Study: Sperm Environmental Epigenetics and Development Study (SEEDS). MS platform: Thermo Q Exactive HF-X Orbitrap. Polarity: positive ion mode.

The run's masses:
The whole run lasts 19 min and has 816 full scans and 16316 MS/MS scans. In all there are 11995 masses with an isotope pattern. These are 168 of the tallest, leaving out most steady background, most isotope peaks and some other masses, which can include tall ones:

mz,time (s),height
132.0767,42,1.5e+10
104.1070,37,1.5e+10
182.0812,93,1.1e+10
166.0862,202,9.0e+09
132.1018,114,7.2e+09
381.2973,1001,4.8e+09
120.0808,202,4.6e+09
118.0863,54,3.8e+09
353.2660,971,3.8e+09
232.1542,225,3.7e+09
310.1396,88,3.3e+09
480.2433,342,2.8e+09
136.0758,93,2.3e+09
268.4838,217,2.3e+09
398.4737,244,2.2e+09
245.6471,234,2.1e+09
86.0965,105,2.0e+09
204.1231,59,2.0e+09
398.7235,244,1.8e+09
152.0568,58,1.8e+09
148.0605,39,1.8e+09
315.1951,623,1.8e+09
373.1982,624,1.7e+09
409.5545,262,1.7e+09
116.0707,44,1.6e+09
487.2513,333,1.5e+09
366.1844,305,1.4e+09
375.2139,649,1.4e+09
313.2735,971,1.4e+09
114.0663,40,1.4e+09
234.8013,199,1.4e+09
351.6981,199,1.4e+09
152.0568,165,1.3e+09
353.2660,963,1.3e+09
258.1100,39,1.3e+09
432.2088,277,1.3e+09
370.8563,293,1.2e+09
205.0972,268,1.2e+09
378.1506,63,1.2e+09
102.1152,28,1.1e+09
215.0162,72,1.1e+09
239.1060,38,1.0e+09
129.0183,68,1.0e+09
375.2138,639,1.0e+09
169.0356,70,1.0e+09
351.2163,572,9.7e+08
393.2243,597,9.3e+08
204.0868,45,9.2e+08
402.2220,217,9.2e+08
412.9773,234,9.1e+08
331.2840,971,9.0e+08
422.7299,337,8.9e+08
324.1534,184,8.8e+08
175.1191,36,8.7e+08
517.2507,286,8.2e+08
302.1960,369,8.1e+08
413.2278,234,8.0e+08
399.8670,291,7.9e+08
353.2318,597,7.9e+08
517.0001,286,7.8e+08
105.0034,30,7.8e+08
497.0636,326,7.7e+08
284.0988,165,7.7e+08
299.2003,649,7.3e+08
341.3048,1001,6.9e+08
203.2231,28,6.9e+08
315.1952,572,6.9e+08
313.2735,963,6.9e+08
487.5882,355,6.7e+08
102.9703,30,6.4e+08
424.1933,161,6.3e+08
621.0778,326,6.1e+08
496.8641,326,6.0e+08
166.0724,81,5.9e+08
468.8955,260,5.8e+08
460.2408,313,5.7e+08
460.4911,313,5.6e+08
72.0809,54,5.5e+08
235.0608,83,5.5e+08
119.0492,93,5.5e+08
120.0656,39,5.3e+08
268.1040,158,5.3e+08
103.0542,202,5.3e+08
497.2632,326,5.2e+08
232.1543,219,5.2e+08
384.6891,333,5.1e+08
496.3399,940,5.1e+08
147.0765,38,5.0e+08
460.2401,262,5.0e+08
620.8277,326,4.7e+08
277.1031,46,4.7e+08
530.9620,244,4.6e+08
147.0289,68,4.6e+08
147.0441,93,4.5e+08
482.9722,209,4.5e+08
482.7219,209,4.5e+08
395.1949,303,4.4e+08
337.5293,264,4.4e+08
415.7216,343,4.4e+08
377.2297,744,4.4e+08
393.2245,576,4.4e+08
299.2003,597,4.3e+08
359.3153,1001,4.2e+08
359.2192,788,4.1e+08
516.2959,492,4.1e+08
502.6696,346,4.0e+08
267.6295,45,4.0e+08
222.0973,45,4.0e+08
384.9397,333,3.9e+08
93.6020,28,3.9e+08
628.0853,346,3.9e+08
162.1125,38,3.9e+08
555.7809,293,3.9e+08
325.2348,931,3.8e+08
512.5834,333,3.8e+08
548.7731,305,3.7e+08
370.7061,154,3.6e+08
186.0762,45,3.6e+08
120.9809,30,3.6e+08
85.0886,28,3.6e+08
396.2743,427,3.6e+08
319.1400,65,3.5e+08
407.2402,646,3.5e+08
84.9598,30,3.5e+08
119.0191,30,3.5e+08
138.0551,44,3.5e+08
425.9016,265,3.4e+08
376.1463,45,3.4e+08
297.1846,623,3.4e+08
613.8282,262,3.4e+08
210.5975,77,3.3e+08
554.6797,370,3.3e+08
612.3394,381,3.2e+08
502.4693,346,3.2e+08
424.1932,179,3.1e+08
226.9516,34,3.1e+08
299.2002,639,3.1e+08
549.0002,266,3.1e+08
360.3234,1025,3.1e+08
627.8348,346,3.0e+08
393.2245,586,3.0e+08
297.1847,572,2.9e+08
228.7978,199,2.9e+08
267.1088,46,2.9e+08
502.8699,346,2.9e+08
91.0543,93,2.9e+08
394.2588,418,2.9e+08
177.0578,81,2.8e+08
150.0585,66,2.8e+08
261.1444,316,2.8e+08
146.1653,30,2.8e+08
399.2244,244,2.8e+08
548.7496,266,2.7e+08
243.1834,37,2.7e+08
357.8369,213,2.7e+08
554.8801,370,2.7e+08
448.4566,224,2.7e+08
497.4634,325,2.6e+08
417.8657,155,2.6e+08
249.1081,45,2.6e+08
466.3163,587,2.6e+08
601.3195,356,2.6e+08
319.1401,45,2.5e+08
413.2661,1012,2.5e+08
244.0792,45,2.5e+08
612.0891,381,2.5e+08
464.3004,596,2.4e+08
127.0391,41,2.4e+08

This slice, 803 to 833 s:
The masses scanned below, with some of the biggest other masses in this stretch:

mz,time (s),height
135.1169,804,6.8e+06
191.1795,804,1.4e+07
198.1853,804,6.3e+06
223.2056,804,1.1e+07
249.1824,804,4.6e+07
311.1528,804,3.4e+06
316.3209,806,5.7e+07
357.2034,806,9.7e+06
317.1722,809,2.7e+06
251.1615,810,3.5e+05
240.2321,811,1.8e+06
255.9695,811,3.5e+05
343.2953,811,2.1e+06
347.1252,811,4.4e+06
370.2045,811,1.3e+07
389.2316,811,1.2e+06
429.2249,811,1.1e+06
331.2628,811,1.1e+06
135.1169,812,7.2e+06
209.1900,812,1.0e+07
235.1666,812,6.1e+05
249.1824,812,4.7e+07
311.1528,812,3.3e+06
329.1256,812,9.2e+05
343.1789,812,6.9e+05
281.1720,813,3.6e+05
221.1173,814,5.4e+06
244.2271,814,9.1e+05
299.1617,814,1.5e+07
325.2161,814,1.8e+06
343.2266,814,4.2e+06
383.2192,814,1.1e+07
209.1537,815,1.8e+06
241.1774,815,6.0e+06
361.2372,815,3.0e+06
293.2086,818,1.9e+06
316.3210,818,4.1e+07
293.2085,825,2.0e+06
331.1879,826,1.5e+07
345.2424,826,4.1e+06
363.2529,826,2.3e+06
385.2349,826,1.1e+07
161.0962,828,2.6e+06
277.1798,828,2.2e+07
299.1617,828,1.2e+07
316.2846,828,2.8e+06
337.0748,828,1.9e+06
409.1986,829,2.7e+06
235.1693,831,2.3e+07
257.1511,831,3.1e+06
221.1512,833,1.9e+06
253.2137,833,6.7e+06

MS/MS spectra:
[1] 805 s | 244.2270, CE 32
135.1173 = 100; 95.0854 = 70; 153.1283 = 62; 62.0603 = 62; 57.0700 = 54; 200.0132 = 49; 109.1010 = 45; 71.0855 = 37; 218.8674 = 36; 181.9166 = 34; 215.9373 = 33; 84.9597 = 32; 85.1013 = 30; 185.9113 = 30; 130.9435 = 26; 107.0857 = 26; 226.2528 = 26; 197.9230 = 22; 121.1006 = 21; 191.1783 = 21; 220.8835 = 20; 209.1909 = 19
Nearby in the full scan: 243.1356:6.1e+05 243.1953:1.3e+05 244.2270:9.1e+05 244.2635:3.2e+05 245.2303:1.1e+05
Level 3: NAE 12:0 | C14H29NO2 | [M+H]+.
Peaks:
- 209.1909 C14H25O+ (loss of H2O + NH3)
- 121.1006 C9H13+
- 109.1010 C8H13+
- 107.0857 C8H11+
- 95.0854 C7H11+
- 85.1013 C6H13+
- 71.0855 C5H11+
- 62.0603 C2H8NO+
- 57.0700 C4H9+

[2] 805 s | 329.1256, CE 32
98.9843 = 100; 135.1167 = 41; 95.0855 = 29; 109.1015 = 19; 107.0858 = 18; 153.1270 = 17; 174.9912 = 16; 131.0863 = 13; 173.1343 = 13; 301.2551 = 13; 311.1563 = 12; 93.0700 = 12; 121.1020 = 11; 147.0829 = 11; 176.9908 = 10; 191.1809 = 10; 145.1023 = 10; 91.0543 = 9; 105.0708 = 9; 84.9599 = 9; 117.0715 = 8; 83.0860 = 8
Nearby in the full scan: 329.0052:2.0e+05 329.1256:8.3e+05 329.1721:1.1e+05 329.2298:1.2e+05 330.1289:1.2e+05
Low-mass fragments fit 135.1167 C10H15+, 109.1015 C8H13+, 107.0858 C8H11+, 95.0855 C7H11+, 93.0700 C7H9+, 91.0543 C7H7+, 83.0860 C6H11+. No formula scored well. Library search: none.

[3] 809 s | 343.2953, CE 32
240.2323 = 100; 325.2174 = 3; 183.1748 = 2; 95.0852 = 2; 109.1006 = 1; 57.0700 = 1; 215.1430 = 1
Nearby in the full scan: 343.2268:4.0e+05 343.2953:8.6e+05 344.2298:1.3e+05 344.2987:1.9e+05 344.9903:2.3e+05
The ion is C19H39N2O3+. (p = 1.00). Likely class: Carboxylic acids and derivatives.
Peaks:
- 240.2323 C15H30NO+

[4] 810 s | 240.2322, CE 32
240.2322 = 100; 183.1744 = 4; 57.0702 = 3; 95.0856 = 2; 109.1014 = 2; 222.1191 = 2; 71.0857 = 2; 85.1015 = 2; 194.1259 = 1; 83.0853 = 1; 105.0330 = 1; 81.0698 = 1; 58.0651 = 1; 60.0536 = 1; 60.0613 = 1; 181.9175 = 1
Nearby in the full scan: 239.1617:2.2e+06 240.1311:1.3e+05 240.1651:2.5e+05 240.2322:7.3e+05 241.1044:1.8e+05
The ion is C15H30NO+. (p = 1.00).
Chance of each structure:
- Lauric isopropanolamide, CCCCCCCCCCCC(=O)NCC(C)O as [M+H-H2O]+ 15%
- N-cyclopropyldodecanamide, CCCCCCCCCCCC(=O)NC1CC1 as [M+H]+ 4%
- N-(3-hydroxypropyl)dodecanamide, CCCCCCCCCCCC(=O)NCCCO as [M+H-H2O]+ 4%
- not listed 77%
Peaks:
- 240.2322 precursor
- 183.1744 C12H23O+ (loss of C3H7N)
- 109.1014 C8H13+
- 95.0856 C7H11+
- 85.1015 C6H13+
- 83.0853 C6H11+
- 81.0698 C6H9+
- 71.0857 C5H11+
- 58.0651 C3H8N+
- 57.0702 C4H9+

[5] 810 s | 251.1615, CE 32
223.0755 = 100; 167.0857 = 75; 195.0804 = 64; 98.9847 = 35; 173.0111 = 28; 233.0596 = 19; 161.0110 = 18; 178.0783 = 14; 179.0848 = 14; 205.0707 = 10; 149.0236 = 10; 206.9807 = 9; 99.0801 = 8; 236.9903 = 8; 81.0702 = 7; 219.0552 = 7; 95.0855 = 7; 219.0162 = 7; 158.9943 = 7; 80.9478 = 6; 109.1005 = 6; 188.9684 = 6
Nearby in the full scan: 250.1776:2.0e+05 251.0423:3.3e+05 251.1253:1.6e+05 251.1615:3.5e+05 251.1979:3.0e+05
Ion formula probably C13H24NaO3+. Another ion of the same compound would help confirm this. Much of the strong signal is not assigned to this ion. The spectrum may be mixed.

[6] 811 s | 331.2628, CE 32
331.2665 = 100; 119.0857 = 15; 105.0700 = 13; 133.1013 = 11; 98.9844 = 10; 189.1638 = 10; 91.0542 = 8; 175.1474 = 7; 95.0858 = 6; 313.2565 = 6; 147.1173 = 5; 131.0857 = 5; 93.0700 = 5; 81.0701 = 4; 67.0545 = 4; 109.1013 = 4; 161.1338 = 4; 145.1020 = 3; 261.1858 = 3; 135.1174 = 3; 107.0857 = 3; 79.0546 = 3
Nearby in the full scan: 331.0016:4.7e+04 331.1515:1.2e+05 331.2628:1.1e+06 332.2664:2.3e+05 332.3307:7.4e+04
Ranked ion formulas (unconfirmed): C22H35O2+ 0.73. If C22H35O2+: fragment formulas: 261.1858 C17H25O2+, 189.1638 C14H21+, 175.1474 C13H19+, 147.1173 C11H15+, 145.1020 C11H13+, 135.1174 C10H15+, 133.1013 C10H13+, 131.0857 C10H11+, 119.0857 C9H11+, 109.1013 C8H13+, 107.0857 C8H11+, 105.0700 C8H9+, 95.0858 C7H11+, 93.0700 C7H9+, 91.0542 C7H7+, 81.0701 C6H9+, 79.0546 C6H7+, 67.0545 C5H7+. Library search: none.

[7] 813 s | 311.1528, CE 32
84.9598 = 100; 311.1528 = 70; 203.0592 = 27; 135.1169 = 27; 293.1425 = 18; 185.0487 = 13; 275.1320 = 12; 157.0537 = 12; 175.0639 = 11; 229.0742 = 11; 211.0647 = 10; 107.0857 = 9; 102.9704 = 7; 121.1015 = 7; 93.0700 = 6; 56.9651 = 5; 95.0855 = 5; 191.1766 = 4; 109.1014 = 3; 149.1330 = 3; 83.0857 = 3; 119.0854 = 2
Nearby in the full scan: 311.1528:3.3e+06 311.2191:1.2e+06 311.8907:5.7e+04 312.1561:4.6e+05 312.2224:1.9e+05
Mass differences fit H2O to 293.1425, 2 H2O to 275.1320. Low-mass fragments fit 135.1169 C10H15+, 121.1015 C9H13+, 107.0857 C8H11+, 93.0700 C7H9+. No formula scored well. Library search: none.

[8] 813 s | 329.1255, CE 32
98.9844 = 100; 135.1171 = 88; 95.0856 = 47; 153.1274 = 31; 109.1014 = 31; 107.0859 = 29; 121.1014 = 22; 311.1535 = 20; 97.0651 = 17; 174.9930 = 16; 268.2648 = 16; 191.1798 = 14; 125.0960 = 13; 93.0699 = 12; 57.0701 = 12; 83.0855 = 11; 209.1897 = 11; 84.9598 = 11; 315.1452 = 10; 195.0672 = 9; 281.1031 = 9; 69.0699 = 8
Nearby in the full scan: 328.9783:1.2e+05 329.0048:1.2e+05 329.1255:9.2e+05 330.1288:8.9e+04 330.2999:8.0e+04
Low-mass fragments fit 153.1274 C10H17O+, 135.1171 C10H15+, 125.0960 C8H13O+, 121.1014 C9H13+, 109.1014 C8H13+, 107.0859 C8H11+, 97.0651 C6H9O+, 95.0856 C7H11+, 93.0699 C7H9+, 83.0855 C6H11+, 69.0699 C5H9+, 57.0701 C4H9+. Ranked ion formulas (unconfirmed): C15H22ClN2O4+ 0.12. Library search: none.

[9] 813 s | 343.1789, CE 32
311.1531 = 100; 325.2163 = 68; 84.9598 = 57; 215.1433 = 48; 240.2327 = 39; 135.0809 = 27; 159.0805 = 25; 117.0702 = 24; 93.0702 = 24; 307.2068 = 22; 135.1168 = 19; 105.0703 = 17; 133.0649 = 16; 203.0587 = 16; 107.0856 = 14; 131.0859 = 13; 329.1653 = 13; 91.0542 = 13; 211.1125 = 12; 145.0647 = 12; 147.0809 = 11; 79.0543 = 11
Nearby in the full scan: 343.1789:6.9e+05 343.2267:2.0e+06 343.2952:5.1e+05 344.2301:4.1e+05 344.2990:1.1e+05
Mass differences fit CH4O to 311.1531. Low-mass fragments fit 135.1168 C10H15+, 135.0809 C9H11O+, 131.0859 C10H11+, 117.0702 C9H9+, 107.0856 C8H11+, 105.0703 C8H9+, 93.0702 C7H9+, 91.0542 C7H7+, 79.0543 C6H7+. No formula scored well. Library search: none. The spectrum may be mixed.

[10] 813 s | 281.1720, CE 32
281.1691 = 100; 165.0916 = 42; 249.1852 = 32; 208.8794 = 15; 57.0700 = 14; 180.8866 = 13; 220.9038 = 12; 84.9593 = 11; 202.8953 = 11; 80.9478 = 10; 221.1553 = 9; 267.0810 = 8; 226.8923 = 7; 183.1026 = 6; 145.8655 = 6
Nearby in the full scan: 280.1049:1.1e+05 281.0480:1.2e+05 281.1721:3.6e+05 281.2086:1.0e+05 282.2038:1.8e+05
Low-mass fragments fit 57.0700 C4H9+. No formula scored well. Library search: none.

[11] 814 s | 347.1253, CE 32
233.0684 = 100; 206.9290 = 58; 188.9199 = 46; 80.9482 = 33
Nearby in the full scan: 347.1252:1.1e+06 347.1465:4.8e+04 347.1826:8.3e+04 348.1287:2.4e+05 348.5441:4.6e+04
Ion formula probably C20H20NaO4+. Another ion of the same compound would help confirm this.

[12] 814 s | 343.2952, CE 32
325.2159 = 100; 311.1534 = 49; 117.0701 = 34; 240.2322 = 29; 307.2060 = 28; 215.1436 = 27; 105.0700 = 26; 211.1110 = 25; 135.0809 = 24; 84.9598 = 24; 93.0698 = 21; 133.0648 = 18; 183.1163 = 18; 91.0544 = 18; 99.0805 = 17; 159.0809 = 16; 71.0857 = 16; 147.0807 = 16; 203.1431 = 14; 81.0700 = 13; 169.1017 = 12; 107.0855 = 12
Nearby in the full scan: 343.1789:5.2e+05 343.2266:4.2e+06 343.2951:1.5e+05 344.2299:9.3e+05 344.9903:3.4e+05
The ion is C19H39N2O3+. (p = 0.98) Likely class: Carboxylic acids and derivatives. A better scan would help confirm this. The spectrum may be mixed.
Peaks:
- 240.2322 C15H30NO+
- 183.1163 C14H15+
- 169.1017 C13H13+
- 159.0809 C11H11O+
- 147.0807 C10H11O+
- 135.0809 C9H11O+
- 133.0648 C9H9O+
- 117.0701 C9H9+
- 107.0855 C8H11+
- 105.0700 C8H9+
- 99.0805 C6H11O+
- 93.0698 C7H9+
- 91.0544 C7H7+
- 81.0700 C6H9+
- 71.0857 C5H11+

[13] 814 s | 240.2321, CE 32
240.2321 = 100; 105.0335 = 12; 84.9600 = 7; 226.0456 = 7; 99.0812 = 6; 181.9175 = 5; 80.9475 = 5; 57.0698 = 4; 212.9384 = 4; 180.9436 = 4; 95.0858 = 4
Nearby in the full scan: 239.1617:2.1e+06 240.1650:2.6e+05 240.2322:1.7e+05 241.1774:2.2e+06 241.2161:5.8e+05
Ion formula probably C15H30NO+. The spectrum may be mixed.

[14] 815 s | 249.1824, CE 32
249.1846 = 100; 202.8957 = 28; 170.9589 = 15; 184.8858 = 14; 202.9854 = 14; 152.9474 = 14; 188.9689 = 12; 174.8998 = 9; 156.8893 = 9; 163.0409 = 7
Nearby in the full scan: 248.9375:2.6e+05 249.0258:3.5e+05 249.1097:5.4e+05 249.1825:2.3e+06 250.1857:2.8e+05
Reads as inorganic or metal-containing ion. (p = 0.80)

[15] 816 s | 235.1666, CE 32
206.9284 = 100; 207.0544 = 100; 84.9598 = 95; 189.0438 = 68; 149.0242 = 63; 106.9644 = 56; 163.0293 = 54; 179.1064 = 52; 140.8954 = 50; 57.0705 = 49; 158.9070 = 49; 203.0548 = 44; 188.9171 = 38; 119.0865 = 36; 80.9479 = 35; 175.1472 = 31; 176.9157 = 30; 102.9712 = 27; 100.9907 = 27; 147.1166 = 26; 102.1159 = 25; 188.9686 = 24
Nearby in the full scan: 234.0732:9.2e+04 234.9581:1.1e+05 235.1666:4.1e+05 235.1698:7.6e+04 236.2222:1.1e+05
Low-mass fragments fit 57.0705 C4H9+. No formula scored well. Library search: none. The spectrum may be mixed.

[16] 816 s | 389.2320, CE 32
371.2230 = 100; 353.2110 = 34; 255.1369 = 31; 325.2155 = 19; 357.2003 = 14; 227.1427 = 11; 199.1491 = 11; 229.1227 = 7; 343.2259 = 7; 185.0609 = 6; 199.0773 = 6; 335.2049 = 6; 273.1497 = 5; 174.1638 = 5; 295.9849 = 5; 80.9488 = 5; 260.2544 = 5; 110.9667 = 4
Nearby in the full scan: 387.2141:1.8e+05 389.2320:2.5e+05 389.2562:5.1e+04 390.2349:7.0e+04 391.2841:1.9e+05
The ion is C23H33O5+. (p = 0.99).
Peaks:
- 371.2230 C23H31O4+ (loss of H2O)
- 353.2110 C23H29O3+ (loss of 2 H2O)
- 343.2259 C22H31O3+ (loss of CH2O2)
- 325.2155 C22H29O2+ (loss of CH2O2 + H2O)
- 273.1497 C17H21O3+
- 229.1227 C15H17O2+
- 227.1427 C16H19O+
- 199.1491 C15H19+

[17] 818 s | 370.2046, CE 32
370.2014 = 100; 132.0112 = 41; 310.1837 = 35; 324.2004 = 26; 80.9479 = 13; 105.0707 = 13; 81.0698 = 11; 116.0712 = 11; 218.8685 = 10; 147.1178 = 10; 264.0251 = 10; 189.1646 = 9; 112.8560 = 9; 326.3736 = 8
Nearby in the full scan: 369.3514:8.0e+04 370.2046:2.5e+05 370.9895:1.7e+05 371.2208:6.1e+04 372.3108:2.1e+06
Mass differences fit CH2O2 to 324.2004, C2H4O2 to 310.1837. Ranked ion formulas (unconfirmed): C19H32NO4S+ 0.69. If right, neutral C19H31NO4S, [M+H]+. If C19H32NO4S+: fragments: 324.2004 C18H30NO2S+, 310.1837 C17H28NO2S+, 189.1646 C14H21+, 147.1178 C11H15+, 132.0112 C4H6NO2S+, 116.0712 C5H10NO2+, 105.0707 C8H9+, 81.0698 C6H9+. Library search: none.

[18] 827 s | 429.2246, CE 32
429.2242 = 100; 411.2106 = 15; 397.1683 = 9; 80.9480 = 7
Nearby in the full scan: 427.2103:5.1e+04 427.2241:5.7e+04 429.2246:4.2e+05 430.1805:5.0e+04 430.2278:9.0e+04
Ion formula probably C23H34NaO6+. Another ion of the same compound would help confirm this.

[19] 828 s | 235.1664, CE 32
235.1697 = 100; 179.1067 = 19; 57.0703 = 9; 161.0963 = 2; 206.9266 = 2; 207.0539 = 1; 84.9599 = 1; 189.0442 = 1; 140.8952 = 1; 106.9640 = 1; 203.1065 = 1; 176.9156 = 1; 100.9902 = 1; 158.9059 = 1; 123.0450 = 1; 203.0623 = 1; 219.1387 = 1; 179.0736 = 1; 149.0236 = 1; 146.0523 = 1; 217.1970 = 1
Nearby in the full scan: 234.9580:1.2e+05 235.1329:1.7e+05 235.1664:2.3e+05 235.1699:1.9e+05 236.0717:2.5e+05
Ion C15H23O2+, likely [M+H]+ of C15H22O2; structure open. (p = 0.77) The spectrum may be mixed.
Peaks:
- 235.1697 precursor
- 179.1067 C11H15O2+ (loss of C4H8)
- 161.0963 C11H13O+ (loss of C4H10O)
- 57.0703 C4H9+

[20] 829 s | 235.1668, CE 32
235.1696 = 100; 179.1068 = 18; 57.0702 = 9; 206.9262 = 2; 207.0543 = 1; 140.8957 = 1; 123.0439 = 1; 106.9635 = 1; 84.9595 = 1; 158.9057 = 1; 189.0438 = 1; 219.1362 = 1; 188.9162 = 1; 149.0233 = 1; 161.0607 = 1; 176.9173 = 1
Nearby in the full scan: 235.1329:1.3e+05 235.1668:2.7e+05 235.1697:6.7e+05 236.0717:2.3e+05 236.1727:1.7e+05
Ion C15H23O2+, likely [M+H]+ of C15H22O2; structure open. (p = 0.78) The spectrum may be mixed.
Peaks:
- 235.1696 precursor
- 179.1068 C11H15O2+ (loss of C4H8)
- 123.0439 C7H7O2+
- 57.0702 C4H9+

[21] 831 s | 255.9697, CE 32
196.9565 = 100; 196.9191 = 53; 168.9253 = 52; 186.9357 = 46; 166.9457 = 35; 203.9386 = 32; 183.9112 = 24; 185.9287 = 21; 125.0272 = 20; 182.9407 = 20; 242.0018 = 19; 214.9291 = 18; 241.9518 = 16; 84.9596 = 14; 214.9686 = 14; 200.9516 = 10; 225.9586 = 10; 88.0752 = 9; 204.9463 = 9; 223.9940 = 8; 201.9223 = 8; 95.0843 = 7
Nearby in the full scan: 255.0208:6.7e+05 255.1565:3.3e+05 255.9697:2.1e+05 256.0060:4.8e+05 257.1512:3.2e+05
Reads as inorganic or metal-containing ion. (p = 0.80) The spectrum may be mixed.

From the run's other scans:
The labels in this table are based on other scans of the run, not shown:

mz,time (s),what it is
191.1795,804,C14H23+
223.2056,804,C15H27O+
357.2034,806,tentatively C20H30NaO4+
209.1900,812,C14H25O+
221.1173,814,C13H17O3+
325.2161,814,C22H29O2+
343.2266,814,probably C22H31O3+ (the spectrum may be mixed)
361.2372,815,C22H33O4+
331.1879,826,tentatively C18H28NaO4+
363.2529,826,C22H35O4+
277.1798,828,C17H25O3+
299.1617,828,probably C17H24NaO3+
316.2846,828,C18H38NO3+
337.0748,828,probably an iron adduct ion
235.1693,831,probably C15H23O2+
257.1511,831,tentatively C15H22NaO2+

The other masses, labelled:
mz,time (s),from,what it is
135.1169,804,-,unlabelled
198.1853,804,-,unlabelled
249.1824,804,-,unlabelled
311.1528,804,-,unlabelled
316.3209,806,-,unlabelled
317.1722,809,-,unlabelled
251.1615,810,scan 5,tentatively C13H24NaO3+ (the spectrum may be mixed)
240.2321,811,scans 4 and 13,C15H30NO+
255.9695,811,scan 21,probably an inorganic or metal-containing ion
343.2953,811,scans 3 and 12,C19H39N2O3+
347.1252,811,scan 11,tentatively C20H20NaO4+
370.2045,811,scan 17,unlabelled
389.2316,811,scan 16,C23H33O5+
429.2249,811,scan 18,tentatively C23H34NaO6+
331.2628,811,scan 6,unlabelled
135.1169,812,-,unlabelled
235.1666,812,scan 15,unlabelled
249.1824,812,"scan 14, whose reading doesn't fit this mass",unlabelled
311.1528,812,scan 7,unlabelled
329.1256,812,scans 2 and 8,unlabelled
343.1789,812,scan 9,unlabelled
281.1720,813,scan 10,unlabelled
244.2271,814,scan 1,"NAE 12:0, C14H29NO2 [M+H]+"
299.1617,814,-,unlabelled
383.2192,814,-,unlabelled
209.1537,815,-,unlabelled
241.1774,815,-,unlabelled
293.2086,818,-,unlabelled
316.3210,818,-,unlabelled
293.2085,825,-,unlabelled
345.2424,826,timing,probably [M+H-H2O]+ of the molecule that gives 363.2529 (C22H34O4)
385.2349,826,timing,probably [M+Na]+ of the molecule that gives 363.2529 (C22H34O4)
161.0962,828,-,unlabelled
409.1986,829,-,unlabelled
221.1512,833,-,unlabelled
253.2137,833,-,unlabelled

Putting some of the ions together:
- At 826 s, 3 masses probably come from one molecule, C22H34O4: 363.2529 [M+H]+, 385.2349 [M+Na]+ and 345.2424 [M+H-H2O]+.